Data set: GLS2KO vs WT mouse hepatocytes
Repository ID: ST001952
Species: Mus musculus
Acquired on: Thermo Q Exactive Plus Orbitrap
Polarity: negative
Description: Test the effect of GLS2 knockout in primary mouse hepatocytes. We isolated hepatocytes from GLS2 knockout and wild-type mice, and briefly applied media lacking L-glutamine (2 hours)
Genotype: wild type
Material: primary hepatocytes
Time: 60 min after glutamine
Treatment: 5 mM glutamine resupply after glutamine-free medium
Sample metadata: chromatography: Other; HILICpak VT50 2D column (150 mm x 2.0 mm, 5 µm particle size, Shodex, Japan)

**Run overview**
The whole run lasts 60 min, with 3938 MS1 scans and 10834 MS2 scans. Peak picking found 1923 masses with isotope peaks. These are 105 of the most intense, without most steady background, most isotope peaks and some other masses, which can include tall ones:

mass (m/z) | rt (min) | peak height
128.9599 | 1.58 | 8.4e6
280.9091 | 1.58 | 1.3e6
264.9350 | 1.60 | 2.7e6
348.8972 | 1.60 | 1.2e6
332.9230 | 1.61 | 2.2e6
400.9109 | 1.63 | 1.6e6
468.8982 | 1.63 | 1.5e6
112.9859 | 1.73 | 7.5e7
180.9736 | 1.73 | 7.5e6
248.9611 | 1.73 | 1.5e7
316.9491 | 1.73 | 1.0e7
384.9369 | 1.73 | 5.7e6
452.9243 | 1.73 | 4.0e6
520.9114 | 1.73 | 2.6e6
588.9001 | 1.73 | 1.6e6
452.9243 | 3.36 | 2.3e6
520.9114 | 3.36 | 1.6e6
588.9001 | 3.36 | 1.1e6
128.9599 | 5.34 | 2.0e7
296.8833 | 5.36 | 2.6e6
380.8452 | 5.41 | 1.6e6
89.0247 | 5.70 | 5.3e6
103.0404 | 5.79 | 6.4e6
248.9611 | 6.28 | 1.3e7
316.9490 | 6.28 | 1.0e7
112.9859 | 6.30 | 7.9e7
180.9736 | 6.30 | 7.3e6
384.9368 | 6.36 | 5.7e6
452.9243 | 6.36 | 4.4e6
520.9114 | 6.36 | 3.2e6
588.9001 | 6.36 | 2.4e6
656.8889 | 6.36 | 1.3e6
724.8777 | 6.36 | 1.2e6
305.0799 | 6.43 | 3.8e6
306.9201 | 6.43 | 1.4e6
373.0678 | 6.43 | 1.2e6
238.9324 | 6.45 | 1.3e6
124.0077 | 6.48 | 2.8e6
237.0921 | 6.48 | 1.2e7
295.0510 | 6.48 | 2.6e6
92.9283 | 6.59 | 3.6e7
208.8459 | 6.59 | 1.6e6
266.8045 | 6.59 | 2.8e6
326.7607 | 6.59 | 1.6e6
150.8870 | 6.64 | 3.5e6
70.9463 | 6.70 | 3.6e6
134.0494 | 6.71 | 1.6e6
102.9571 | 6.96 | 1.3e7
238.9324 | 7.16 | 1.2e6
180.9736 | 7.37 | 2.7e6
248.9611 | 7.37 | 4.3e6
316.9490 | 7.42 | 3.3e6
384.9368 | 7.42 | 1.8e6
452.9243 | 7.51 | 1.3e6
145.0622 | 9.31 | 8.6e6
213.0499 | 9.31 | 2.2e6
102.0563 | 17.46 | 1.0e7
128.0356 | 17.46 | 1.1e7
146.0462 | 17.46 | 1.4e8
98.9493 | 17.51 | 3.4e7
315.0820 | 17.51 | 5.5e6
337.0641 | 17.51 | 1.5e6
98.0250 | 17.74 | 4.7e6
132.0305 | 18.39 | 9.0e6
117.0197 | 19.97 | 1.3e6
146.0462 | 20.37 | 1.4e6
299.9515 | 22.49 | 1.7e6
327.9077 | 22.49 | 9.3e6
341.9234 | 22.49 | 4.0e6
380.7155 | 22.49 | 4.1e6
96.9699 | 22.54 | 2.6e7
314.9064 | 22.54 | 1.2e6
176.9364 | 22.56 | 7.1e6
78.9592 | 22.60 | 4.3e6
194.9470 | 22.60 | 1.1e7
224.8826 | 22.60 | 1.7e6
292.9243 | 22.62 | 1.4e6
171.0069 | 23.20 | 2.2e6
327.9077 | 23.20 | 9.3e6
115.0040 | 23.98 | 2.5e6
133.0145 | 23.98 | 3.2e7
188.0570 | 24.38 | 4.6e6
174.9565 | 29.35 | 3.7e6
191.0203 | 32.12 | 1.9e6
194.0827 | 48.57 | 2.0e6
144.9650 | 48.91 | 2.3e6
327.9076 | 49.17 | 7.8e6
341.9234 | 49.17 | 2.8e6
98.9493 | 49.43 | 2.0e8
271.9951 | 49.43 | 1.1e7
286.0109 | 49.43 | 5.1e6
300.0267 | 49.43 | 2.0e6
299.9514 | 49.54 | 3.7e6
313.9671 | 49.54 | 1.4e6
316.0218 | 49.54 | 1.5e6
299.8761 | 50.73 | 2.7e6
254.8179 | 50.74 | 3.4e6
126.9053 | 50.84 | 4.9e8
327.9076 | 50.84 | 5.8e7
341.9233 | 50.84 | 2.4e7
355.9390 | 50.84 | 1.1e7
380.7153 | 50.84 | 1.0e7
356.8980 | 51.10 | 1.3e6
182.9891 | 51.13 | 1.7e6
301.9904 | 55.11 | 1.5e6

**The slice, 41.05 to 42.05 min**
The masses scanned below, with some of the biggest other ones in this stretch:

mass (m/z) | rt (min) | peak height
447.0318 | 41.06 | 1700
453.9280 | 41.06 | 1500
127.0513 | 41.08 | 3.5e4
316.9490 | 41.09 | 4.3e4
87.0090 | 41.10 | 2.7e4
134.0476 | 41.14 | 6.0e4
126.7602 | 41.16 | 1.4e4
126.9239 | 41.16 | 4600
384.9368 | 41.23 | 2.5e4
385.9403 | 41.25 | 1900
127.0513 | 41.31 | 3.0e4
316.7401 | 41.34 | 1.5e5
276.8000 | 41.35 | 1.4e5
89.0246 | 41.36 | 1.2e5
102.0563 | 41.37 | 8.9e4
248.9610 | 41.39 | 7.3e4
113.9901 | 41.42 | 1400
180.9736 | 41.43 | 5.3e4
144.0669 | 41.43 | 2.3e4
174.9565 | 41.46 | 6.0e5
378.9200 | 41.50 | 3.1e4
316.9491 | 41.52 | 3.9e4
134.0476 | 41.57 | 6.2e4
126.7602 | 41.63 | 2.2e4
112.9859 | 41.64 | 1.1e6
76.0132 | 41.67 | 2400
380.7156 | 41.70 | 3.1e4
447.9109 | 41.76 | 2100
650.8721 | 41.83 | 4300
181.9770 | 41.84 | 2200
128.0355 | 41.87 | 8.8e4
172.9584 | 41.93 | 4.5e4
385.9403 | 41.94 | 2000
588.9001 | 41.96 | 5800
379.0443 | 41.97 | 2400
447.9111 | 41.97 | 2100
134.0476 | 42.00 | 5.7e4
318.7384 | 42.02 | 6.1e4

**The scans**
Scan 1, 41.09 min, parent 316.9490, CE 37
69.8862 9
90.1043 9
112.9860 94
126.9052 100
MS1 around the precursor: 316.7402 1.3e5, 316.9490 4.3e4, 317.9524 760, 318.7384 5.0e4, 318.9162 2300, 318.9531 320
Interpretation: Reads as inorganic or metal-containing ion. The spectrum may be mixed.

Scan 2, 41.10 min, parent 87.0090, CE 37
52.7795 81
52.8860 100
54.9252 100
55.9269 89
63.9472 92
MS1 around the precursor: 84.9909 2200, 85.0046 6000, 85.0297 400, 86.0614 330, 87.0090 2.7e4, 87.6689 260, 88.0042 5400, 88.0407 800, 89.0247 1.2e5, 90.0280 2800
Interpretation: Ion formula C3H3O3-; adduct and structure open. Much of the strong signal is not assigned to this ion.

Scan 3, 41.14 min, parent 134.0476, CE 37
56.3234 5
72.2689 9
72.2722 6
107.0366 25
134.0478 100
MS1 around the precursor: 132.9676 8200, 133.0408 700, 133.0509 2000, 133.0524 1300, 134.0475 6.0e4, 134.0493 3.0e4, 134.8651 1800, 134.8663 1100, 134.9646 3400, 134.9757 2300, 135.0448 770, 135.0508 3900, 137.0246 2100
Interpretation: Likely formula C5H5N5 ([M-H]-, ion C5H4N5-). This scan alone may not settle the call.
Chance of each structure for C5H5N5 [M-H]-: Adenine, Nc1nc[nH]c2ncnc1-2, p=0.43; 1H-Pyrazolo[3,4-d]pyrimidin-4-amine, Nc1ncnc2[nH]ncc12, p=0.03; something else, p=0.54
Assigned peaks: 107.0366 = C4H3N4- (loss of HCN); 134.0478 = C5H4N5- precursor

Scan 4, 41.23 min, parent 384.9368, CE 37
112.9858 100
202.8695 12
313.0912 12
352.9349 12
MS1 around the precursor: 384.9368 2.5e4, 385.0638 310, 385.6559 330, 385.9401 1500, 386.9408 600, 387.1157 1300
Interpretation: Reads as inorganic or metal-containing ion.

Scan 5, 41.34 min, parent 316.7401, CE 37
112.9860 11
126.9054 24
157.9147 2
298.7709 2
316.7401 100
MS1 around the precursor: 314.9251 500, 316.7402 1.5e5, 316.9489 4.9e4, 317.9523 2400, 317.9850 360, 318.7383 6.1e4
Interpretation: Reads as inorganic or metal-containing ion.

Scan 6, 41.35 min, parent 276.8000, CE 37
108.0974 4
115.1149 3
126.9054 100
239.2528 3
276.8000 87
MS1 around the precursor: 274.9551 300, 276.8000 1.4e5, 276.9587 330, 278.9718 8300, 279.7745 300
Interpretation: Reads as inorganic or metal-containing ion.

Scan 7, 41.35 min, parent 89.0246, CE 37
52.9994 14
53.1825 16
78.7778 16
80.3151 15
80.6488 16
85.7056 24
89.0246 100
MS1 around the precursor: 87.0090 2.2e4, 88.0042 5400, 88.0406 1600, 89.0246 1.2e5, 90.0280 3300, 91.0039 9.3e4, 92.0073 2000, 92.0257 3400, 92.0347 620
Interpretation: Tentative composition C3H5O3-. This scan alone may not settle the call. Much of the strong signal is not assigned to this ion.

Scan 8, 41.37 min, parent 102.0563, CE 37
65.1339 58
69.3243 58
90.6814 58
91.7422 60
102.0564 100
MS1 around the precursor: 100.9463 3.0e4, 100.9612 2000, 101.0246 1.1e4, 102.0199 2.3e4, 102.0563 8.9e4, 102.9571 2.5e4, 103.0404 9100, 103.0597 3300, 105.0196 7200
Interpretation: Tentative composition C4H8NO2-. May be an in-source fragment. Much of the strong signal is not assigned to this ion.

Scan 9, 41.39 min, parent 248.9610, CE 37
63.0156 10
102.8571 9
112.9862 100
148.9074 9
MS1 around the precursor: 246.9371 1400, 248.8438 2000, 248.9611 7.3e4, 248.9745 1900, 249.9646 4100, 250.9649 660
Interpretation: Reads as inorganic or metal-containing ion.

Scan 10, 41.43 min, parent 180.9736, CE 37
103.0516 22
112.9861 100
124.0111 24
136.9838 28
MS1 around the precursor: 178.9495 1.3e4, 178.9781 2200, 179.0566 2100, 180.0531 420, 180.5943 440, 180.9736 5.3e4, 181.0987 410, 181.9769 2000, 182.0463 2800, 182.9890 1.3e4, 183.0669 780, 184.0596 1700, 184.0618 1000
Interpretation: Reads as inorganic or metal-containing ion.

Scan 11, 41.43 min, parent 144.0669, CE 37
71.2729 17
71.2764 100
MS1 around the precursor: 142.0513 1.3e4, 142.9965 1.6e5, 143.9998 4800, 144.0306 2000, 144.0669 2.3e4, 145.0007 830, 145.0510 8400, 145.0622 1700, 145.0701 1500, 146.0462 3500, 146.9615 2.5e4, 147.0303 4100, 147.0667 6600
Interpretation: Ion formula C6H10NO3-; adduct and structure open. This scan alone may not settle the call. Much of the strong signal is not assigned to this ion.

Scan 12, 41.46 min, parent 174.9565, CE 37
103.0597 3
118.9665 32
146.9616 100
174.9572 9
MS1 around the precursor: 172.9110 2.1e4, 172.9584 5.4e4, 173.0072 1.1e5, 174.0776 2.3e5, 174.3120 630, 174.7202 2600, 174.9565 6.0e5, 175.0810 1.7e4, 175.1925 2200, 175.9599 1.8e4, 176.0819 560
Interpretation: Reads as inorganic or metal-containing ion.

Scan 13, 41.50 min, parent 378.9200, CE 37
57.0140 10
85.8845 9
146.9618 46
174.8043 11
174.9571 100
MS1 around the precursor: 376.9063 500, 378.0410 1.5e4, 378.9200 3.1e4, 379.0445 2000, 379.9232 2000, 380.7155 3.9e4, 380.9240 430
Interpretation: Reads as inorganic or metal-containing ion.

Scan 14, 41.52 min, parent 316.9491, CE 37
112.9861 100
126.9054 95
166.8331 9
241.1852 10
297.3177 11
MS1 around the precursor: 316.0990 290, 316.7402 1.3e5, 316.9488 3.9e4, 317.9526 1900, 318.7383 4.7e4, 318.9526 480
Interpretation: Reads as inorganic or metal-containing ion. The spectrum may be mixed.

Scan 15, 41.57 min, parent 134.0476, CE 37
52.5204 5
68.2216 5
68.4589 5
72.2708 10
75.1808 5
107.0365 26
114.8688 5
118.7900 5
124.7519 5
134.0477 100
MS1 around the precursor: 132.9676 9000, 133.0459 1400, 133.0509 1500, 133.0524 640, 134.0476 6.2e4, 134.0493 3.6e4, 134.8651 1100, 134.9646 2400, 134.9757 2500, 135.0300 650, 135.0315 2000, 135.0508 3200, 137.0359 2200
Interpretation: Ion formula C5H4N5-; adduct and structure open. This scan alone may not settle the call.

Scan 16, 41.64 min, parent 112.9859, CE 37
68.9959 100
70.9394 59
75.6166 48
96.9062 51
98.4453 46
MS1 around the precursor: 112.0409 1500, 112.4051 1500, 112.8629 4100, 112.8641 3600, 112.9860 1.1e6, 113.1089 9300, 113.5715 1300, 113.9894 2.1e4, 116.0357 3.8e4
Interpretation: Likely formula C2HF3O2 ([M-H]-, ion C2F3O2-). Much of the strong signal is not assigned to this ion.

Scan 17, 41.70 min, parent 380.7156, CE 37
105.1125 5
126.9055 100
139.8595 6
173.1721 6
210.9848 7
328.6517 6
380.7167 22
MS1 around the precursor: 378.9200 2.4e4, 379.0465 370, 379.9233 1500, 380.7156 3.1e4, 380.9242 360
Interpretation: Reads as inorganic or metal-containing ion.

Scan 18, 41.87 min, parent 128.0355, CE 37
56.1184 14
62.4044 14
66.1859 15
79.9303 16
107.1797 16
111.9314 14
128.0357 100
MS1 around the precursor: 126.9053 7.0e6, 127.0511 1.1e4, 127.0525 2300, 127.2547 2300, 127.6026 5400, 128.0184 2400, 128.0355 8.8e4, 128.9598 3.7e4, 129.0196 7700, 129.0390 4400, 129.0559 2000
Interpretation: Ion formula C5H6NO3-; adduct and structure open. This scan alone may not settle the call.

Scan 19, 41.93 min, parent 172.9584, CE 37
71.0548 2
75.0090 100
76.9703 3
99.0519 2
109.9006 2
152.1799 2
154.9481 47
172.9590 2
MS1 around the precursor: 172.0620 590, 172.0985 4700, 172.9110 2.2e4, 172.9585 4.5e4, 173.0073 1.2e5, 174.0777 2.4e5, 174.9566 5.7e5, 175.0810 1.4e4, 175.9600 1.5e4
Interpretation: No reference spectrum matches. Formula: undetermined. Mass differences fit H2O to 154.9481. The spectrum may be mixed.

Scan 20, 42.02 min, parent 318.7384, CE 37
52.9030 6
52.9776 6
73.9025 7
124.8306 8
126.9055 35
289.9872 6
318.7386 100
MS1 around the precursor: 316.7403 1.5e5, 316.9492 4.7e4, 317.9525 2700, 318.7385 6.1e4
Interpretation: Reads as inorganic or metal-containing ion.

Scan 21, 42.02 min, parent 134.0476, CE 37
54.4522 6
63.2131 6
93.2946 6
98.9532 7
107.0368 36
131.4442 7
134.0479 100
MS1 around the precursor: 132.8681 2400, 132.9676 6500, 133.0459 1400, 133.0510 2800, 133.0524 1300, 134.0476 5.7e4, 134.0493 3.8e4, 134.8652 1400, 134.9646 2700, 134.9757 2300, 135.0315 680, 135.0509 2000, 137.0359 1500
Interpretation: Likely formula C5H5N5 ([M-H]-, ion C5H4N5-). This scan alone may not settle the call.
Chance of each structure for C5H5N5 [M-H]-: Adenine, Nc1nc[nH]c2ncnc1-2, p=0.16; something else, p=0.84
Assigned peaks: 107.0368 = C4H3N4- (loss of HCN); 134.0479 = C5H4N5- precursor

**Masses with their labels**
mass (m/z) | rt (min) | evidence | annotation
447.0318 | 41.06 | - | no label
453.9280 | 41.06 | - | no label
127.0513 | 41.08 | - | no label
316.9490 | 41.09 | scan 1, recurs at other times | probably an inorganic or metal-containing ion (perhaps background, or a peak's tail)
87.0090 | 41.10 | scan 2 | probably C3H3O3- (the spectrum may be mixed)
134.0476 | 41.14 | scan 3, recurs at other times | probably C5H5N5 [M-H]- (perhaps background, or a peak's tail)
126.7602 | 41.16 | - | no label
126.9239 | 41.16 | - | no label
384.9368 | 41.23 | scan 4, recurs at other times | probably an inorganic or metal-containing ion (perhaps background, or a peak's tail)
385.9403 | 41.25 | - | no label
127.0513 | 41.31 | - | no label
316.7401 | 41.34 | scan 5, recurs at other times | probably an inorganic or metal-containing ion (perhaps background, or a peak's tail)
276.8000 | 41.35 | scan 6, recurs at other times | probably an inorganic or metal-containing ion (perhaps background, or a peak's tail)
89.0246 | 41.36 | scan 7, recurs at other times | tentatively C3H5O3- (the spectrum may be mixed) (perhaps background, or a peak's tail)
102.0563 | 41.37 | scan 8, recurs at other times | tentatively C4H8NO2- (the spectrum may be mixed) (perhaps background, or a peak's tail)
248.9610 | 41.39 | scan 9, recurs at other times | probably an inorganic or metal-containing ion (perhaps background, or a peak's tail)
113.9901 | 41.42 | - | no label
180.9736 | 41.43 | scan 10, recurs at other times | probably an inorganic or metal-containing ion (perhaps background, or a peak's tail)
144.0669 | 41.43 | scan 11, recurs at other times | probably C6H10NO3- (the spectrum may be mixed) (perhaps background, or a peak's tail)
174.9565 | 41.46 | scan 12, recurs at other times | probably an inorganic or metal-containing ion (perhaps background, or a peak's tail)
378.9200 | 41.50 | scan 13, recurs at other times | probably an inorganic or metal-containing ion (perhaps background, or a peak's tail)
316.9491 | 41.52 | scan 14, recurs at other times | probably an inorganic or metal-containing ion (perhaps background, or a peak's tail)
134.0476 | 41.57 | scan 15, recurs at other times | probably C5H4N5- (perhaps background, or a peak's tail)
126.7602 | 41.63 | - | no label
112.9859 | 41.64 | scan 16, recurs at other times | probably C2HF3O2 [M-H]- (the spectrum may be mixed) (perhaps background, or a peak's tail)
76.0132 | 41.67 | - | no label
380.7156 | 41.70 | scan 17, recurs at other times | probably an inorganic or metal-containing ion (perhaps background, or a peak's tail)
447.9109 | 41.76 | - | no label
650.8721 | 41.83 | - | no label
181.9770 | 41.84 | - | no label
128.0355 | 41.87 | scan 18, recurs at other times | probably C5H6NO3- (perhaps background, or a peak's tail)
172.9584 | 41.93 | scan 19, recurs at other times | no label (perhaps background, or a peak's tail)
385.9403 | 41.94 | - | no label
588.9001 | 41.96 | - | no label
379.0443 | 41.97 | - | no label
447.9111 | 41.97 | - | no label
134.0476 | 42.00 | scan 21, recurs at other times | probably C5H5N5 [M-H]- (perhaps background, or a peak's tail)
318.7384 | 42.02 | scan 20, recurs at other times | probably an inorganic or metal-containing ion (perhaps background, or a peak's tail)